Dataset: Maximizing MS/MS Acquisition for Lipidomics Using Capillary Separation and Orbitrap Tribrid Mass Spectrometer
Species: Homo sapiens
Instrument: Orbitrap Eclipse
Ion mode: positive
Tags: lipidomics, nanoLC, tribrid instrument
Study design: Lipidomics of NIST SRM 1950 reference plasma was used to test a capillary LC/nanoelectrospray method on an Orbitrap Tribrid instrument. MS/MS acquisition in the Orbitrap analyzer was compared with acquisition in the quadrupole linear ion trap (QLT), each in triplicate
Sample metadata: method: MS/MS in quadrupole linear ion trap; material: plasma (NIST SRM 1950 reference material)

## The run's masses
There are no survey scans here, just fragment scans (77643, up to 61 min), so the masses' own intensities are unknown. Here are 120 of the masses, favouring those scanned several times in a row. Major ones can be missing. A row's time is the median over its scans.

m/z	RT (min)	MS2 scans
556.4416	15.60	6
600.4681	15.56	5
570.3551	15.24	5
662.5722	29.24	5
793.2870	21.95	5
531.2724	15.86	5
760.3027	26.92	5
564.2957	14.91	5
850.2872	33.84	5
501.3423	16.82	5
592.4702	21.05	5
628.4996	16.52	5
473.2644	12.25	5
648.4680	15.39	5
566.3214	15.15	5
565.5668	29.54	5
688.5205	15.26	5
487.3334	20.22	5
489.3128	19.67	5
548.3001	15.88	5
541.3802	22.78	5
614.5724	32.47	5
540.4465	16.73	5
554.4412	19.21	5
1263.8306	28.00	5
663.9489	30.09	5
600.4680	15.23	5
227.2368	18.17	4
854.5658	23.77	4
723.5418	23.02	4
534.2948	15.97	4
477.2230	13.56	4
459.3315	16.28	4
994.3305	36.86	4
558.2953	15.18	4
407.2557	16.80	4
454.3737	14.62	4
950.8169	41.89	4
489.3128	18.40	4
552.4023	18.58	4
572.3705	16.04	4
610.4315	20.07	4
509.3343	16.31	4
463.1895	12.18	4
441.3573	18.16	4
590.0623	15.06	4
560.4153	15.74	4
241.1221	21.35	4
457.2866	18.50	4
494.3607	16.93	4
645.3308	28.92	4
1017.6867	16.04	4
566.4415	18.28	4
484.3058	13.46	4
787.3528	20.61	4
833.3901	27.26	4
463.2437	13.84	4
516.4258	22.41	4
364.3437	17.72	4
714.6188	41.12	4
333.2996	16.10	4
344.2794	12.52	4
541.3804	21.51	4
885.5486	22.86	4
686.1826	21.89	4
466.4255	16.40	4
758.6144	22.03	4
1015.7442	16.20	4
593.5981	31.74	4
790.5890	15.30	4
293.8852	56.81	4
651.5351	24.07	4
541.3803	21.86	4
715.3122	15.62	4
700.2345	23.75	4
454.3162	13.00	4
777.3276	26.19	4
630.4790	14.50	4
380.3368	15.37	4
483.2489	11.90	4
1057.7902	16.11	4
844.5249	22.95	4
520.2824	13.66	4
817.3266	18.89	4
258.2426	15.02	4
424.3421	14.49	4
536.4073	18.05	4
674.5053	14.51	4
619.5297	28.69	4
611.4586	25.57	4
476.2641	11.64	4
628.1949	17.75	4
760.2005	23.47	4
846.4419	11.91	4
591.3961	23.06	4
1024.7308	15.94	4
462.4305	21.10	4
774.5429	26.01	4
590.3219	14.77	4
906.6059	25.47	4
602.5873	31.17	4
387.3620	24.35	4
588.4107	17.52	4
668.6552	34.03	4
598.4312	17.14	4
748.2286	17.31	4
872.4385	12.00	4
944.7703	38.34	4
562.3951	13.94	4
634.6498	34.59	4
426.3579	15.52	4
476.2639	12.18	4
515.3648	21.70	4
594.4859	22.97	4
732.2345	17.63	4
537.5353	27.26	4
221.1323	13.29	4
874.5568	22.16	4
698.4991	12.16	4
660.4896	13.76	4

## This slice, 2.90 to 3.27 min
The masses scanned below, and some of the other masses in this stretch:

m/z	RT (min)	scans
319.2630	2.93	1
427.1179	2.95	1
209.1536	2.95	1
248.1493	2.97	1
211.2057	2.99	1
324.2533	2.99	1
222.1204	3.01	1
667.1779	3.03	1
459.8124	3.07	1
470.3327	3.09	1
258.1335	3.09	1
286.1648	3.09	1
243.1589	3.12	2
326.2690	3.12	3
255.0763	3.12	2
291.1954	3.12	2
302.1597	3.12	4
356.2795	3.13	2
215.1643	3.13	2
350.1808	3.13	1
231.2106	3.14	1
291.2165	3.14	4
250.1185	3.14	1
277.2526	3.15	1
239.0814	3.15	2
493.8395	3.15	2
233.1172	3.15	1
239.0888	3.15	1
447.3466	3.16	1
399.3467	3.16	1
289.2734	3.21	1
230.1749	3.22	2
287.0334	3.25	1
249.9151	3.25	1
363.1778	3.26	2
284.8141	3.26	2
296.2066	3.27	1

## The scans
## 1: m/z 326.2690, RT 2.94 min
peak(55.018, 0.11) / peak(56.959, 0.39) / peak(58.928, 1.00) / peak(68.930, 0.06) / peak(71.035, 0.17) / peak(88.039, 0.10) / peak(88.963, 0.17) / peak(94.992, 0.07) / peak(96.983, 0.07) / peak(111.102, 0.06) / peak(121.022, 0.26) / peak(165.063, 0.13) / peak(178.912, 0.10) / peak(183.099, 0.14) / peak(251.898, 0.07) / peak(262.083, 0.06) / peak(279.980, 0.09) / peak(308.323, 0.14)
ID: Ion formula probably C19H36NO3+. Much of the strong signal is not assigned to this ion.

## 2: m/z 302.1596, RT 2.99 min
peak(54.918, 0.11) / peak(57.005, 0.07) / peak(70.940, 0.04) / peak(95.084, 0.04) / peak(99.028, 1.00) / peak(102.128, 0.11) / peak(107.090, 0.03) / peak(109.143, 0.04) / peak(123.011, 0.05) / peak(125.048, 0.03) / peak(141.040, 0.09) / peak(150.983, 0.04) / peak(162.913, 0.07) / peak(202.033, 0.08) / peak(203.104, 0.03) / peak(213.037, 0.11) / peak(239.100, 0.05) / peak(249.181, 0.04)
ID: The ion is C14H24NO6+. A better scan would help confirm this.

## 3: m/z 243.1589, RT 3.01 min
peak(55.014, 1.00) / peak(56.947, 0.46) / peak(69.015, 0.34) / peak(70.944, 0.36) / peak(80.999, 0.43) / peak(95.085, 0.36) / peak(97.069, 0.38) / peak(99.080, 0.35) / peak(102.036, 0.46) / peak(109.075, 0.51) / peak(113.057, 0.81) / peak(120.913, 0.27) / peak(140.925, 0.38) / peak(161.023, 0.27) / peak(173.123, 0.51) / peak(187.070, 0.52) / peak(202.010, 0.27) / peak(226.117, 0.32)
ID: Unknown.

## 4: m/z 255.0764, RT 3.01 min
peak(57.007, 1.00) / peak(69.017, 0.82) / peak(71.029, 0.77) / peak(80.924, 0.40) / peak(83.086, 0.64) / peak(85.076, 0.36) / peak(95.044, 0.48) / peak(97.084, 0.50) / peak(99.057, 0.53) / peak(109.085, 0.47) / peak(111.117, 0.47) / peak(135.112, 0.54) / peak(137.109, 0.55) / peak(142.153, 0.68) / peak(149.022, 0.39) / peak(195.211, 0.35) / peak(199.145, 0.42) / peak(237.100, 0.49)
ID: Unassigned.

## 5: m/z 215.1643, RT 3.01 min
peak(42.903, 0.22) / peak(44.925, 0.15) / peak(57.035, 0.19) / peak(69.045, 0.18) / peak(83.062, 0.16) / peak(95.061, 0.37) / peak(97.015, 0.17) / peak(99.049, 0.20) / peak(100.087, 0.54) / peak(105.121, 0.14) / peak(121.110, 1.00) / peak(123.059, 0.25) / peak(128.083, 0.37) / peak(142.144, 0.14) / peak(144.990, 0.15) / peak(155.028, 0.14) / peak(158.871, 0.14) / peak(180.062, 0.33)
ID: Not annotated.

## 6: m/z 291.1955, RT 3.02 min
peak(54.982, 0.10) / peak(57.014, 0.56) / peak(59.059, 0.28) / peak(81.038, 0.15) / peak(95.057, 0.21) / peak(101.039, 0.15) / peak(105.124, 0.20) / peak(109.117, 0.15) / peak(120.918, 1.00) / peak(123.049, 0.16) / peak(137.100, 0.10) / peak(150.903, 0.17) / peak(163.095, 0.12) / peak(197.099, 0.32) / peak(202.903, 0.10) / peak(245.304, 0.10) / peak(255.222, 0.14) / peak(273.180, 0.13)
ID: Ion formula probably C18H27O3+. Much of the strong signal is not assigned to this ion.

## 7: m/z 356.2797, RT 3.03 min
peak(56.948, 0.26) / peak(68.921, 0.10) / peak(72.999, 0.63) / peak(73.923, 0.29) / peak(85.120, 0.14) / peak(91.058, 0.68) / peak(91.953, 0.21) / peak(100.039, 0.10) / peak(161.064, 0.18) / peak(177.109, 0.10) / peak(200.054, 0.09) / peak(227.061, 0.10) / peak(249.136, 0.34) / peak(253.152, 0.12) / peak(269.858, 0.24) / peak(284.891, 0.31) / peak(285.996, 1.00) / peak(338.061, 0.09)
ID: Unassigned.

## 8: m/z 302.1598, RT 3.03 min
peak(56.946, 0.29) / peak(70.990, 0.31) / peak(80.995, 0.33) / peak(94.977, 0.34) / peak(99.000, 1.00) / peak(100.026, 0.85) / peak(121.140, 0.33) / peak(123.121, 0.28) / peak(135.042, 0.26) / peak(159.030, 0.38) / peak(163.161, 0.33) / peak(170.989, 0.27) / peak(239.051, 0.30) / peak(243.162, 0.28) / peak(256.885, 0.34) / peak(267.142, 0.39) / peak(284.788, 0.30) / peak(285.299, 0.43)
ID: The ion is C14H24NO6+. A better scan would help confirm this. Much of the strong signal is not assigned to this ion.

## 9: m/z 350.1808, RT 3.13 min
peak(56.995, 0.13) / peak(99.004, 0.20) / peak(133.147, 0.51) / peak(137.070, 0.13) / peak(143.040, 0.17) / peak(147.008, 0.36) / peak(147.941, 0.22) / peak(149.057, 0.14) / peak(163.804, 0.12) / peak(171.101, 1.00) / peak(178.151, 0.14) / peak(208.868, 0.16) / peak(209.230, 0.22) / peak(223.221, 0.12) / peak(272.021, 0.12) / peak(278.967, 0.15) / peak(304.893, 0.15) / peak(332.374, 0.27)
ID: Ion formula probably C15H28NO8+. Much of the strong signal is not assigned to this ion.

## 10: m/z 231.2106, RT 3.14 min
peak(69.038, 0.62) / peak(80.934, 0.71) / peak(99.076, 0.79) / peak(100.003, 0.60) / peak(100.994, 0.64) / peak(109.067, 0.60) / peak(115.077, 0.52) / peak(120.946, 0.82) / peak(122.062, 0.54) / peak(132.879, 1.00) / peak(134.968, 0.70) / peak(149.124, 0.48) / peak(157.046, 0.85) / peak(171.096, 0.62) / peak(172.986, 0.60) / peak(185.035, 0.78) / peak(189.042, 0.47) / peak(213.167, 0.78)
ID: Unknown.

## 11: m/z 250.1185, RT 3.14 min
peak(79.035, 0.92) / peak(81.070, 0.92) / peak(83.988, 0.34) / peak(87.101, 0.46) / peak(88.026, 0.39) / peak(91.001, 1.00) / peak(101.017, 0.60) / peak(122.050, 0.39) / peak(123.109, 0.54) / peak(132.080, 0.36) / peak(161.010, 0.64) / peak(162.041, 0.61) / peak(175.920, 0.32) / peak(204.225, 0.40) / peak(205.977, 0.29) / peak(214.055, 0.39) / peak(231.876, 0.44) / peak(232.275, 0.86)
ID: No annotation.

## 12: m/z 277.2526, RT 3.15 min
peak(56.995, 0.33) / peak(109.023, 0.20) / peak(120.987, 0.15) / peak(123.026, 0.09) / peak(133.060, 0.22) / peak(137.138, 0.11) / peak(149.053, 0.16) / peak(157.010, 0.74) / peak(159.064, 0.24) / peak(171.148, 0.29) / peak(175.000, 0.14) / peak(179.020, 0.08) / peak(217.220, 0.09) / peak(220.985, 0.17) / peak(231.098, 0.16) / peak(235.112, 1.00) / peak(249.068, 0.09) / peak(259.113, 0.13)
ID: Ion formula probably C19H33O+. Much of the strong signal is not assigned to this ion.

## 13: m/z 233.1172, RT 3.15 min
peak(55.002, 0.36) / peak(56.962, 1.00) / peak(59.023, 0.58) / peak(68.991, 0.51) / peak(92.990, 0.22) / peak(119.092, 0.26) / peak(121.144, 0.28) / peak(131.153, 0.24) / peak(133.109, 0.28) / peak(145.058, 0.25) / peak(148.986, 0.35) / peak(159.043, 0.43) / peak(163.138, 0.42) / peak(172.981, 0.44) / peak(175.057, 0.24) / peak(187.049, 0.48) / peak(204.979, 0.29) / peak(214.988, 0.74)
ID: Ion formula probably C14H17O3+. Another ion of the same compound would help confirm this. Much of the strong signal is not assigned to this ion.

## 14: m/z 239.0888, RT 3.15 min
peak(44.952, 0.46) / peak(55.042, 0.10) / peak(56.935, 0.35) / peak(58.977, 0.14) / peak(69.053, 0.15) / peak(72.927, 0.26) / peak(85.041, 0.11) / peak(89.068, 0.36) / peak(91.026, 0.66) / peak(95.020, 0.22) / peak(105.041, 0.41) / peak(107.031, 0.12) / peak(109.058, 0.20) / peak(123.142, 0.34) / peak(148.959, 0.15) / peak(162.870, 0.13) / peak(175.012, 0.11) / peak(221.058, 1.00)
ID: Unassigned.

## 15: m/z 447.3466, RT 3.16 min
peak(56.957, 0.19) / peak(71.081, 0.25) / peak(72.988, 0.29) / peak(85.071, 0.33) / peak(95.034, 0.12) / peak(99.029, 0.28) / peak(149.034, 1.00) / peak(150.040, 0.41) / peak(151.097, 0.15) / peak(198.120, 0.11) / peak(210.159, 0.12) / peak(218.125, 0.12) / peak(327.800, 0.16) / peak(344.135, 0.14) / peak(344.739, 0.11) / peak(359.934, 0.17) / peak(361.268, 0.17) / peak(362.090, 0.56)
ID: Ion formula probably C28H47O4+. Much of the strong signal is not assigned to this ion.

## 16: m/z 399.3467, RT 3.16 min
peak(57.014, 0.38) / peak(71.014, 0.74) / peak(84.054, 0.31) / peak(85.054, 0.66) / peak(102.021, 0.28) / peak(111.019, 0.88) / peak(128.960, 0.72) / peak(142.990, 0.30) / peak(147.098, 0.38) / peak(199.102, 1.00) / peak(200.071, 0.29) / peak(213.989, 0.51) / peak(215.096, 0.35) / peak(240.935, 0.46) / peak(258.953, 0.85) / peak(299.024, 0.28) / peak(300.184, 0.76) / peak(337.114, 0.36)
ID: Ion formula probably C24H47O4+. A better scan would help confirm this. Much of the strong signal is not assigned to this ion.

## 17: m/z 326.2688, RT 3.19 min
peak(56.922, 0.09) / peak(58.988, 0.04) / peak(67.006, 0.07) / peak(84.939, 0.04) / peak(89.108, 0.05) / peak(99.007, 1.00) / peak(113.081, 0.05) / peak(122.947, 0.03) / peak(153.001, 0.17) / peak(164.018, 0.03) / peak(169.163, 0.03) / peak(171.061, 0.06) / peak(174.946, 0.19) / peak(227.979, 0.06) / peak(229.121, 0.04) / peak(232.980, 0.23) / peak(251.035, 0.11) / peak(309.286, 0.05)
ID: Ion formula probably C19H36NO3+.
Fragment ions: 99.007: C4H3O3+

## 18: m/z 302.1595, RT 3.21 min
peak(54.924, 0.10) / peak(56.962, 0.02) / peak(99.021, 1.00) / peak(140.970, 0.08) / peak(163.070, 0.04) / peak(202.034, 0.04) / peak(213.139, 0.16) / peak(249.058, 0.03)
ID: The ion is C14H24NO6+. A better scan would help confirm this. Much of the strong signal is not assigned to this ion.

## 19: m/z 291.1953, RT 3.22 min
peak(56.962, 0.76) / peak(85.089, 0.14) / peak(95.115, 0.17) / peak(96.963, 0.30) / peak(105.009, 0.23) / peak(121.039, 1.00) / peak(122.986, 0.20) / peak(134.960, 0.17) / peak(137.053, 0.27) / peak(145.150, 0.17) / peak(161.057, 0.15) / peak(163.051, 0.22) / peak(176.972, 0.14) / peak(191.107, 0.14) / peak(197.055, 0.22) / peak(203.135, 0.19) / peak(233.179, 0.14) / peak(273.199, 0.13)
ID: Ion formula probably C18H27O3+. A better scan would help confirm this. Much of the strong signal is not assigned to this ion.

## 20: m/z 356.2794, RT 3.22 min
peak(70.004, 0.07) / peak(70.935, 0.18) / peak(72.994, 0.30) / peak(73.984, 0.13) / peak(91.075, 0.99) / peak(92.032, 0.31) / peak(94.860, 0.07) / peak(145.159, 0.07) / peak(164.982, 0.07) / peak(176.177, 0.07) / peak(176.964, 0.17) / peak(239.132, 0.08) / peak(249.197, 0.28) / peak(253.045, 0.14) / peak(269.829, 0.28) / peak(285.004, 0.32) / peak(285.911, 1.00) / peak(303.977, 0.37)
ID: Ion formula probably C20H38NO4+. Much of the strong signal is not assigned to this ion.

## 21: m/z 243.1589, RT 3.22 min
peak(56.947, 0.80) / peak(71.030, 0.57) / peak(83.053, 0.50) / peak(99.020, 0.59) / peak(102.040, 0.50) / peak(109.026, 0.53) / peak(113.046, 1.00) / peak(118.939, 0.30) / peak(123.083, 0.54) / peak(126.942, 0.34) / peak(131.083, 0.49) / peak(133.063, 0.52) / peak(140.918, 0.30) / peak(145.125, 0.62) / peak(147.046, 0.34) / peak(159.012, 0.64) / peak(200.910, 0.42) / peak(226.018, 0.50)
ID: No confident match or formula.

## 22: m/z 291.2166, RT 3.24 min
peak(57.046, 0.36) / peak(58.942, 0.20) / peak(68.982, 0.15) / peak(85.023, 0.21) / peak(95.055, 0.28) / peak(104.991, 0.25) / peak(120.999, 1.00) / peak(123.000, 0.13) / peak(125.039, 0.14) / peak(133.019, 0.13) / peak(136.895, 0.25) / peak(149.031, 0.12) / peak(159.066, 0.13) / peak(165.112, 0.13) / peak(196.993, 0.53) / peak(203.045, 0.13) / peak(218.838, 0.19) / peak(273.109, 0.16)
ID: Unknown.

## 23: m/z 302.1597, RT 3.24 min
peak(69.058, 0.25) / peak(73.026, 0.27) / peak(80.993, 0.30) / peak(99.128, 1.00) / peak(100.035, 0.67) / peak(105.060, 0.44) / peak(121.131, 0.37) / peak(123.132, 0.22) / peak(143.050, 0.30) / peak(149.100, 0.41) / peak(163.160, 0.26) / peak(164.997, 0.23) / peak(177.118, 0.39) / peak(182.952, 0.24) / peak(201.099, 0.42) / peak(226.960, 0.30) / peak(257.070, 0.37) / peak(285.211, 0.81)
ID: The ion is C14H24NO6+. A better scan would help confirm this. Much of the strong signal is not assigned to this ion.

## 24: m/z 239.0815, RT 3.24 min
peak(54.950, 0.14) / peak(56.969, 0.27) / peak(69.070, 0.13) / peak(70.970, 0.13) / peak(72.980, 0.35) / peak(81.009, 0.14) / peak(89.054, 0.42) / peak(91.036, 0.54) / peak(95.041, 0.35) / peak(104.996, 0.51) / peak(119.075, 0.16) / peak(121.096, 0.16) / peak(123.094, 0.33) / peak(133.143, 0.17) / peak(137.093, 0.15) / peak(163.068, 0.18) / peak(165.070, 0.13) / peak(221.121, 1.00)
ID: No annotation.

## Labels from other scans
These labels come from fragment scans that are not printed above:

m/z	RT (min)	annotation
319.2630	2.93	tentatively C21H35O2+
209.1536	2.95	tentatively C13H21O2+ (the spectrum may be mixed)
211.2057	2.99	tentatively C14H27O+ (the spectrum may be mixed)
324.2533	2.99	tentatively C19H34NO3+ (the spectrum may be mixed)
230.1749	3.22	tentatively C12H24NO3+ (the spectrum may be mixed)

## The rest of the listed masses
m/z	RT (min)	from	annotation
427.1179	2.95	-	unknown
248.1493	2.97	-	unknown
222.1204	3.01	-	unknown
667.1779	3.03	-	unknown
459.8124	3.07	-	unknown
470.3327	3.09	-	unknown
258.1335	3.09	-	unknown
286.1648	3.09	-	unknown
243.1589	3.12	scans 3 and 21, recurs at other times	unknown (perhaps background, or a peak's tail)
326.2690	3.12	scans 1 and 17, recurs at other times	tentatively C19H36NO3+ (the spectrum may be mixed) (perhaps background, or a peak's tail)
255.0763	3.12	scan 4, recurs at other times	unknown (perhaps background, or a peak's tail)
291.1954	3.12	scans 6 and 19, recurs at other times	tentatively C18H27O3+ (the spectrum may be mixed) (perhaps background, or a peak's tail)
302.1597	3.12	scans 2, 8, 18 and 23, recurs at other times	probably C14H24NO6+ (perhaps background, or a peak's tail)
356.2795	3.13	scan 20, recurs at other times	tentatively C20H38NO4+ (the spectrum may be mixed) (perhaps background, or a peak's tail)
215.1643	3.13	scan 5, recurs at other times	unknown (perhaps background, or a peak's tail)
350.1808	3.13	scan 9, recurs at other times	tentatively C15H28NO8+ (the spectrum may be mixed) (perhaps background, or a peak's tail)
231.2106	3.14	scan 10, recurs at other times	unknown (perhaps background, or a peak's tail)
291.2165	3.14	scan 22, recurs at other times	unknown (perhaps background, or a peak's tail)
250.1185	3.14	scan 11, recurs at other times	unknown (perhaps background, or a peak's tail)
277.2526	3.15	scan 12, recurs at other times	tentatively C19H33O+ (the spectrum may be mixed) (perhaps background, or a peak's tail)
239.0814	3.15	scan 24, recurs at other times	unknown (perhaps background, or a peak's tail)
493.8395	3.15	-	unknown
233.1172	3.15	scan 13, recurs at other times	tentatively C14H17O3+ (the spectrum may be mixed) (perhaps background, or a peak's tail)
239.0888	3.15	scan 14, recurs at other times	unknown (perhaps background, or a peak's tail)
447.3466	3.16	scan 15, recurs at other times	tentatively C28H47O4+ (the spectrum may be mixed) (perhaps background, or a peak's tail)
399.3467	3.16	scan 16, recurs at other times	tentatively C24H47O4+ (the spectrum may be mixed) (perhaps background, or a peak's tail)
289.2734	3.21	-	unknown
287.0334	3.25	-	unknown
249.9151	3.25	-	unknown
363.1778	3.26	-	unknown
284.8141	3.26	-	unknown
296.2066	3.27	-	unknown